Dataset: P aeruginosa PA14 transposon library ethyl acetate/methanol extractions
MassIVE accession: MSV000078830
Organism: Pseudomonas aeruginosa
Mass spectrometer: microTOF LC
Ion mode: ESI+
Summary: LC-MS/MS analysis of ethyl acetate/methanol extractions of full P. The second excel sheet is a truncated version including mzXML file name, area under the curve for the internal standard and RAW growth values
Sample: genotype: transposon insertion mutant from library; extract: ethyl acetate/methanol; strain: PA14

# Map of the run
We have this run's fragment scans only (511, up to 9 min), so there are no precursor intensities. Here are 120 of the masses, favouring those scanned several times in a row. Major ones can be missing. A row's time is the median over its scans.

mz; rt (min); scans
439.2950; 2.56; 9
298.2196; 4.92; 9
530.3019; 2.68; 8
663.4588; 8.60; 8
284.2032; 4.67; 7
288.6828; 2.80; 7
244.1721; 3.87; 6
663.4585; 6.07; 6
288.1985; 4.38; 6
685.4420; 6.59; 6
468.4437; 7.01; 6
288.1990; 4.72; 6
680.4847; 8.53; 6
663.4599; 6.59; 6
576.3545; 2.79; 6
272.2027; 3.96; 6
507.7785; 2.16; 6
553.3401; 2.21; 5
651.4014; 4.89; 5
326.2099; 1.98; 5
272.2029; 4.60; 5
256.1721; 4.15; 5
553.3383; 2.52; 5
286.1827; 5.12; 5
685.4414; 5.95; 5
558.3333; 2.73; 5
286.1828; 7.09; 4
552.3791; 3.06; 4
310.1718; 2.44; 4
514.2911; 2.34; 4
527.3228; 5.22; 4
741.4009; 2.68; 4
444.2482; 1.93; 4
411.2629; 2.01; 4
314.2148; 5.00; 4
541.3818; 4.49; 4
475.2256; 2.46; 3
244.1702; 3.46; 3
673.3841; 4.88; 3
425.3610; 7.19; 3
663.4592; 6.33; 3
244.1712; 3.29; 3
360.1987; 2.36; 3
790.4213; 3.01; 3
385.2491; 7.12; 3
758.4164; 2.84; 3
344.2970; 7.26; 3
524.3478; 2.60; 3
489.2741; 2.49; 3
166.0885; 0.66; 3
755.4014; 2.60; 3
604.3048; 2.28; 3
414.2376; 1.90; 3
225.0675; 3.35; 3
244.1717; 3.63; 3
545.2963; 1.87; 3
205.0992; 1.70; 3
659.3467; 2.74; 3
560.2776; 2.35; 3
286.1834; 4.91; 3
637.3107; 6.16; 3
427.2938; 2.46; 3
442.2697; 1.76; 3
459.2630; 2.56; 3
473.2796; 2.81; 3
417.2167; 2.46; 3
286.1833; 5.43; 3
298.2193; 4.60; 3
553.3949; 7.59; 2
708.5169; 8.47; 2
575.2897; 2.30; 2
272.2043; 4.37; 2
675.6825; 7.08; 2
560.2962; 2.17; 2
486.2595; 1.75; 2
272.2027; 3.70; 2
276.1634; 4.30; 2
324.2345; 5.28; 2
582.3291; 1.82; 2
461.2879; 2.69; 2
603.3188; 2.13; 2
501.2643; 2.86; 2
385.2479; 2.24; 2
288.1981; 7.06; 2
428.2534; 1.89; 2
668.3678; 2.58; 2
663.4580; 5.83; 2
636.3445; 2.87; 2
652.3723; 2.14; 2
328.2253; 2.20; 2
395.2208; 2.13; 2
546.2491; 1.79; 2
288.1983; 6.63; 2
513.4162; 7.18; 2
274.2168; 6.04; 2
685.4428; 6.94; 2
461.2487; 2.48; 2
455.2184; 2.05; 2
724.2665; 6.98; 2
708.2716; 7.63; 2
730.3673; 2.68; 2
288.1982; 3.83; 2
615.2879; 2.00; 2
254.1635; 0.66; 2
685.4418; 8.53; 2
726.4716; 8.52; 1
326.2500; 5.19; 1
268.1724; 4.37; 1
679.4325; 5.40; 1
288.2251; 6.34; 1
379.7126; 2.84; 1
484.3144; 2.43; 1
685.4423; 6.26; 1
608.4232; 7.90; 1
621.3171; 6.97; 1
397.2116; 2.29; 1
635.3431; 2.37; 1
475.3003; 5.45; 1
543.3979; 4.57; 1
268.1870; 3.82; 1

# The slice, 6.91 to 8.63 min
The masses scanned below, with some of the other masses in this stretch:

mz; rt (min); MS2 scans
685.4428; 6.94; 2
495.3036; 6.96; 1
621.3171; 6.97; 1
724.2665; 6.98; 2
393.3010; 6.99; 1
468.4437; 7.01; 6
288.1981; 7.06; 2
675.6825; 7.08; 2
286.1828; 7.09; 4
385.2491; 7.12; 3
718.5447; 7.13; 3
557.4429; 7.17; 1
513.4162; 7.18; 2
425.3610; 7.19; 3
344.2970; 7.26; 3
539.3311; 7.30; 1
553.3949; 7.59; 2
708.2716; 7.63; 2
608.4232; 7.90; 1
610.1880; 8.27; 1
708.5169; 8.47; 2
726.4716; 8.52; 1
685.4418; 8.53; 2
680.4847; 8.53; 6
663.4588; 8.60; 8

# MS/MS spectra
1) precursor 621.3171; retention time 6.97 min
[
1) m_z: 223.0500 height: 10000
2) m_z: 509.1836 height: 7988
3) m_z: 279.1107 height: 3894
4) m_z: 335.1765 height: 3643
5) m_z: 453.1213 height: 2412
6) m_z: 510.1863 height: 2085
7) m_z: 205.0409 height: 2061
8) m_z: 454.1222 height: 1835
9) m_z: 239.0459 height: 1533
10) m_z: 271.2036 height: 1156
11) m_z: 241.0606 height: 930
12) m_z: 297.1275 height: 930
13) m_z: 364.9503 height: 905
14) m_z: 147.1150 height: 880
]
C33H51O7P2+; most likely C33H50O7P2 as [M+H]+. No structure assigned. This scan alone may not settle the call.
Chance of each structure for C33H50O7P2 [M+H]+: 0.11 CC(C)(C)c1ccc(OP2OCC3(CO2)COP(=O)(Oc2ccc(C(C)(C)C)cc2C(C)(C)C)OC3)c(C(C)(C)C)c1; 0.89 none of these
Assigned peaks: m/z 509.1836 C25H35O7P2+; m/z 453.1213 C21H27O7P2+; m/z 279.1107 C8H25O6P2+; m/z 271.2036 C19H27O+; m/z 241.0606 C11H14O4P+; m/z 147.1150 C11H15+

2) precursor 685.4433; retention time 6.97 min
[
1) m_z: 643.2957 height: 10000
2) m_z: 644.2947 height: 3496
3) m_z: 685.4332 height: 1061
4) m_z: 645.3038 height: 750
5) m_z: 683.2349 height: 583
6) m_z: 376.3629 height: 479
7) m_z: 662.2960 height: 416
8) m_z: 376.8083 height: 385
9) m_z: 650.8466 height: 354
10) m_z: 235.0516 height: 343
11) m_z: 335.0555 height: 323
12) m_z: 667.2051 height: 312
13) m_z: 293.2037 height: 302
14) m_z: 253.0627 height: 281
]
The ion is C42H63NaO4P+. This ion alone may not settle the call. Some main peaks are unassigned, so the spectrum may be mixed.

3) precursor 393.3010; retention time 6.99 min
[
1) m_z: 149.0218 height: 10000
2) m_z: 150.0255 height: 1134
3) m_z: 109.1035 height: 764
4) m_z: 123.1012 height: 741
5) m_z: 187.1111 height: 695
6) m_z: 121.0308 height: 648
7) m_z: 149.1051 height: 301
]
C22H42NaO4+; most likely C22H42O4 as [M+Na]+. No structure assigned.
Chance of each structure for C22H42O4 [M+Na]+: 0.22 Dioctyl adipate, CCCCCCCCOC(=O)CCCCC(=O)OCCCCCCCC; 0.78 none of these

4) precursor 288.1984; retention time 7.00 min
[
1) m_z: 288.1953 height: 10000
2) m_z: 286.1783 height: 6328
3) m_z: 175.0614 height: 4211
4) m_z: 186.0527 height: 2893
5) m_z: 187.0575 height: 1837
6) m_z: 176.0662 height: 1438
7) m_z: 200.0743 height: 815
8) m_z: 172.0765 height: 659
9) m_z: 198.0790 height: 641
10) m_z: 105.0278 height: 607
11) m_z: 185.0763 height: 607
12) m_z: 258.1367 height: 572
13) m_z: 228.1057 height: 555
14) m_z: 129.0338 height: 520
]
Reads as calcium adduct ion (CaC17H30N+).

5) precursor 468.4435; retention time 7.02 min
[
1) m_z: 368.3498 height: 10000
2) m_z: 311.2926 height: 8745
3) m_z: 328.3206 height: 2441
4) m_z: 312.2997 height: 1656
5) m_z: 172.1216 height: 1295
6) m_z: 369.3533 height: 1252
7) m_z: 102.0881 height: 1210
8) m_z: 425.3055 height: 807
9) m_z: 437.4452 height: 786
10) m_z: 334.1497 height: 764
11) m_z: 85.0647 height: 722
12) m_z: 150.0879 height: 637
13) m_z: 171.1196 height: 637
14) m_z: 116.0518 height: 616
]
Tentatively CCCCCCCCCCCCCCCCCC(=O)OCCN1C(C)(C)CC(O)CC1(C)C or a related isomer (C29H57NO3, [M+H]+).
Assigned peaks: m/z 368.3498 C23H46NO2+; m/z 328.3206 C20H42NO2+; m/z 311.2926 C20H39O2+; m/z 85.0647 C5H9O+

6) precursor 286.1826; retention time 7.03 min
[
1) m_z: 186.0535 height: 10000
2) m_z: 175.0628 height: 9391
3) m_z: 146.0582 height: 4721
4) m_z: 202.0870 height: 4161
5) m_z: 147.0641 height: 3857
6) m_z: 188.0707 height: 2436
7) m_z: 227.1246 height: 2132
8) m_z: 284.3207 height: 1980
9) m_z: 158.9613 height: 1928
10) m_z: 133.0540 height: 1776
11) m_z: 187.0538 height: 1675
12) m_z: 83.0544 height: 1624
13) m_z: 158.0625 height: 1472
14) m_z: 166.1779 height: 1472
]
C18H24NO2+; most likely C18H23NO2 as [M+H]+. No structure assigned. Class: Quinolines and derivatives. This scan alone may not settle the call.
Assigned peaks: m/z 202.0870 C12H12NO2+; m/z 188.0707 C11H10NO2+; m/z 186.0535 C11H8NO2+; m/z 146.0582 C9H8NO+

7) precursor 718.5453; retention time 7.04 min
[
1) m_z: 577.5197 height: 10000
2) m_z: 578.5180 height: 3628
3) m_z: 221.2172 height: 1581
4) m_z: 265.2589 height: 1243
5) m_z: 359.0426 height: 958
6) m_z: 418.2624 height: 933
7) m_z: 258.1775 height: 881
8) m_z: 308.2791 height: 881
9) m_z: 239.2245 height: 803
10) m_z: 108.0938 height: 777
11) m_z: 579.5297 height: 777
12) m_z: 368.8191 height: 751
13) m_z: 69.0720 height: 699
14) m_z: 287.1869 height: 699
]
C39H77NO8P+; most likely C39H76NO8P as [M+H]+. No structure assigned. Class: Glycerophospholipids.
Assigned peaks: m/z 578.5180 C36H68NO4+; m/z 577.5197 C37H69O4+; m/z 287.1869 C15H27O5+

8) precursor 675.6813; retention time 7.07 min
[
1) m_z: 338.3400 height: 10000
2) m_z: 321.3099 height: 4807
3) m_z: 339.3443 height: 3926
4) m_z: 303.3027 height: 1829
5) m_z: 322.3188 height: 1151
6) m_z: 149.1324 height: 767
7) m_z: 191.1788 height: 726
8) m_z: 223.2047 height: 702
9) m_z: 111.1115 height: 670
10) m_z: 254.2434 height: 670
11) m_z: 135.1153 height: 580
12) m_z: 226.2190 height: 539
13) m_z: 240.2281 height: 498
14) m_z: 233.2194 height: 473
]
The ion is C44H87N2O2+. Class: Fatty Acyls.
Assigned peaks: m/z 338.3400 C22H44NO+; m/z 226.2190 C14H28NO+; m/z 223.2047 C15H27O+; m/z 191.1788 C14H23+; m/z 149.1324 C11H17+; m/z 135.1153 C10H15+

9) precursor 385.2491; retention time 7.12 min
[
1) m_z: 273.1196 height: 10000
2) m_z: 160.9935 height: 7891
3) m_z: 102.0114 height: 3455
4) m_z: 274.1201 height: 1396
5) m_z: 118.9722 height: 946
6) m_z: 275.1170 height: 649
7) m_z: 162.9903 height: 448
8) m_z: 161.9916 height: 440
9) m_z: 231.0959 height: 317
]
C19H37N4S2+; most likely C19H36N4S2 as [M+H]+. No structure assigned.
Chance of each structure for C19H36N4S2 [M+H]+: 0.10 6-(dioctylamino)-1H-1,3,5-triazine-2,4-dithione, CCCCCCCCN(CCCCCCCC)c1nc(=S)[nH]c(=S)[nH]1; 0.06 6-[bis(2-ethylhexyl)amino]-1H-1,3,5-triazine-2,4-dithione, CCCCC(CC)CN(CC(CC)CCCC)c1nc(=S)[nH]c(=S)[nH]1; 0.84 none of these
Assigned peaks: m/z 273.1196 C11H21N4S2+; m/z 118.9722 C2H3N2S2+

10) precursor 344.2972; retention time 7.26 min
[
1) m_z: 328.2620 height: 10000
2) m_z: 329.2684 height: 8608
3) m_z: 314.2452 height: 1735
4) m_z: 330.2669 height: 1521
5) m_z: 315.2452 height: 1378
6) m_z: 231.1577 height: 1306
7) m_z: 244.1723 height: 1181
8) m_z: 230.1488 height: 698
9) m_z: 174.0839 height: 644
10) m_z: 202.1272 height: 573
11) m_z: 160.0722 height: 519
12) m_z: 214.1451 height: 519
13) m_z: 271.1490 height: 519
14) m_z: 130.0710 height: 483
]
Best ion formula, uncertain: C23H38NO+. This scan alone may not settle the call.
Assigned peaks: m/z 328.2620 C22H34NO+; m/z 314.2452 C21H32NO+; m/z 244.1723 C16H22NO+

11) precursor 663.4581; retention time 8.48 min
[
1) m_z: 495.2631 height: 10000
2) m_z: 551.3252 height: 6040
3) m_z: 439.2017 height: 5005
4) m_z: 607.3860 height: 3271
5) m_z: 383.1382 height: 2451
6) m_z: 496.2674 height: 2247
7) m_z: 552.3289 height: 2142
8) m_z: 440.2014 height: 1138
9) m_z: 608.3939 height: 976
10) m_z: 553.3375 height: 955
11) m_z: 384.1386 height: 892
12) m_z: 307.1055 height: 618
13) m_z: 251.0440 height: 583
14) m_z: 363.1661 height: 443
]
Likely Tris(2,4-di-tert-butylphenyl)phosphate, CC(C)(C)c1ccc(OP(=O)(Oc2ccc(C(C)(C)C)cc2C(C)(C)C)Oc2ccc(C(C)(C)C)cc2C(C)(C)C)c(C(C)(C)C)c1 (C42H63O4P, [M+H]+).
Chance of each structure for C42H63O4P [M+H]+: 0.84 Tris(2,4-di-tert-butylphenyl)phosphate, CC(C)(C)c1ccc(OP(=O)(Oc2ccc(C(C)(C)C)cc2C(C)(C)C)Oc2ccc(C(C)(C)C)cc2C(C)(C)C)c(C(C)(C)C)c1; 0.16 none of these
Assigned peaks: m/z 607.3860 C38H56O4P+; m/z 553.3375 C34H50O4P+; m/z 551.3252 C34H48O4P+; m/z 495.2631 C30H40O4P+; m/z 439.2017 C26H32O4P+; m/z 383.1382 C22H24O4P+; m/z 251.0440 C12H12O4P+

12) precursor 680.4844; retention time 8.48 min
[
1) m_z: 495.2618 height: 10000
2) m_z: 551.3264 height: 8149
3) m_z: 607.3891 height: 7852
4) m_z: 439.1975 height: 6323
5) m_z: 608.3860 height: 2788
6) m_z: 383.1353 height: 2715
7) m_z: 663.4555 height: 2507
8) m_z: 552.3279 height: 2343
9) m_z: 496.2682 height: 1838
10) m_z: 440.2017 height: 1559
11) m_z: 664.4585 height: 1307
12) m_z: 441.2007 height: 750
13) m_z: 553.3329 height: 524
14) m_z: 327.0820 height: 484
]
Appears at about the same time as scan 11, and together they fit one molecule, C42H63O4P, as [M+H]+ there and [M+NH4]+ here. That would make the ion C42H67NO4P+.
Assigned peaks: m/z 663.4555 C42H64O4P+; m/z 608.3860 C37H55NO4P+; m/z 607.3891 C38H56O4P+; m/z 551.3264 C34H48O4P+; m/z 495.2618 C30H40O4P+

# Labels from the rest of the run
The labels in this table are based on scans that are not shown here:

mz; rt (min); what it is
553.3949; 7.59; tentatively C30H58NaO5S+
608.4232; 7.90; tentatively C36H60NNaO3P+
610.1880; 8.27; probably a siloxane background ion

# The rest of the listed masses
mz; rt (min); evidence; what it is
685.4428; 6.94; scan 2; probably C42H63NaO4P+ (the spectrum may be mixed)
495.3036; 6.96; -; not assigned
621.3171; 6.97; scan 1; probably C33H50O7P2 [M+H]+
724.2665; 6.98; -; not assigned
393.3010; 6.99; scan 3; probably C22H42O4 [M+Na]+
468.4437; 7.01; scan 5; tentatively CCCCCCCCCCCCCCCCCC(=O)OCCN1C(C)(C)CC(O)CC1(C)C or an isomer, C29H57NO3 [M+H]+, usually a lab contaminant
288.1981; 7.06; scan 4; probably a calcium adduct ion
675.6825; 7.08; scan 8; C44H87N2O2+
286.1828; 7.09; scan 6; probably C18H23NO2 [M+H]+
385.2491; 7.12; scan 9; probably C19H36N4S2 [M+H]+
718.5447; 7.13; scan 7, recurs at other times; probably C39H76NO8P [M+H]+ (perhaps background, or a peak's tail)
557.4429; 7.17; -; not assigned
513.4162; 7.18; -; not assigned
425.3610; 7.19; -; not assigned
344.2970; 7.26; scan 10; tentatively C23H38NO+
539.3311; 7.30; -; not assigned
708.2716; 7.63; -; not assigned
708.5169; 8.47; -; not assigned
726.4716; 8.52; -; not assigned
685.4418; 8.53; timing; probably [M+Na]+ of the molecule that gives 663.4588 (likely Tris(2,4-di-tert-butylphenyl)phosphate), usually a lab contaminant
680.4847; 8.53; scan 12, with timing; probably [M+NH4]+ of the molecule that gives 663.4588 (likely Tris(2,4-di-tert-butylphenyl)phosphate), usually a lab contaminant
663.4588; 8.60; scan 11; likely Tris(2,4-di-tert-butylphenyl)phosphate, C42H63O4P [M+H]+, usually a lab contaminant

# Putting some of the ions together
- At 8.60 min, 3 masses probably come from one molecule, likely Tris(2,4-di-tert-butylphenyl)phosphate (C42H63O4P), usually a lab contaminant: 663.4588 [M+H]+, 685.4418 [M+Na]+ and 680.4847 [M+NH4]+.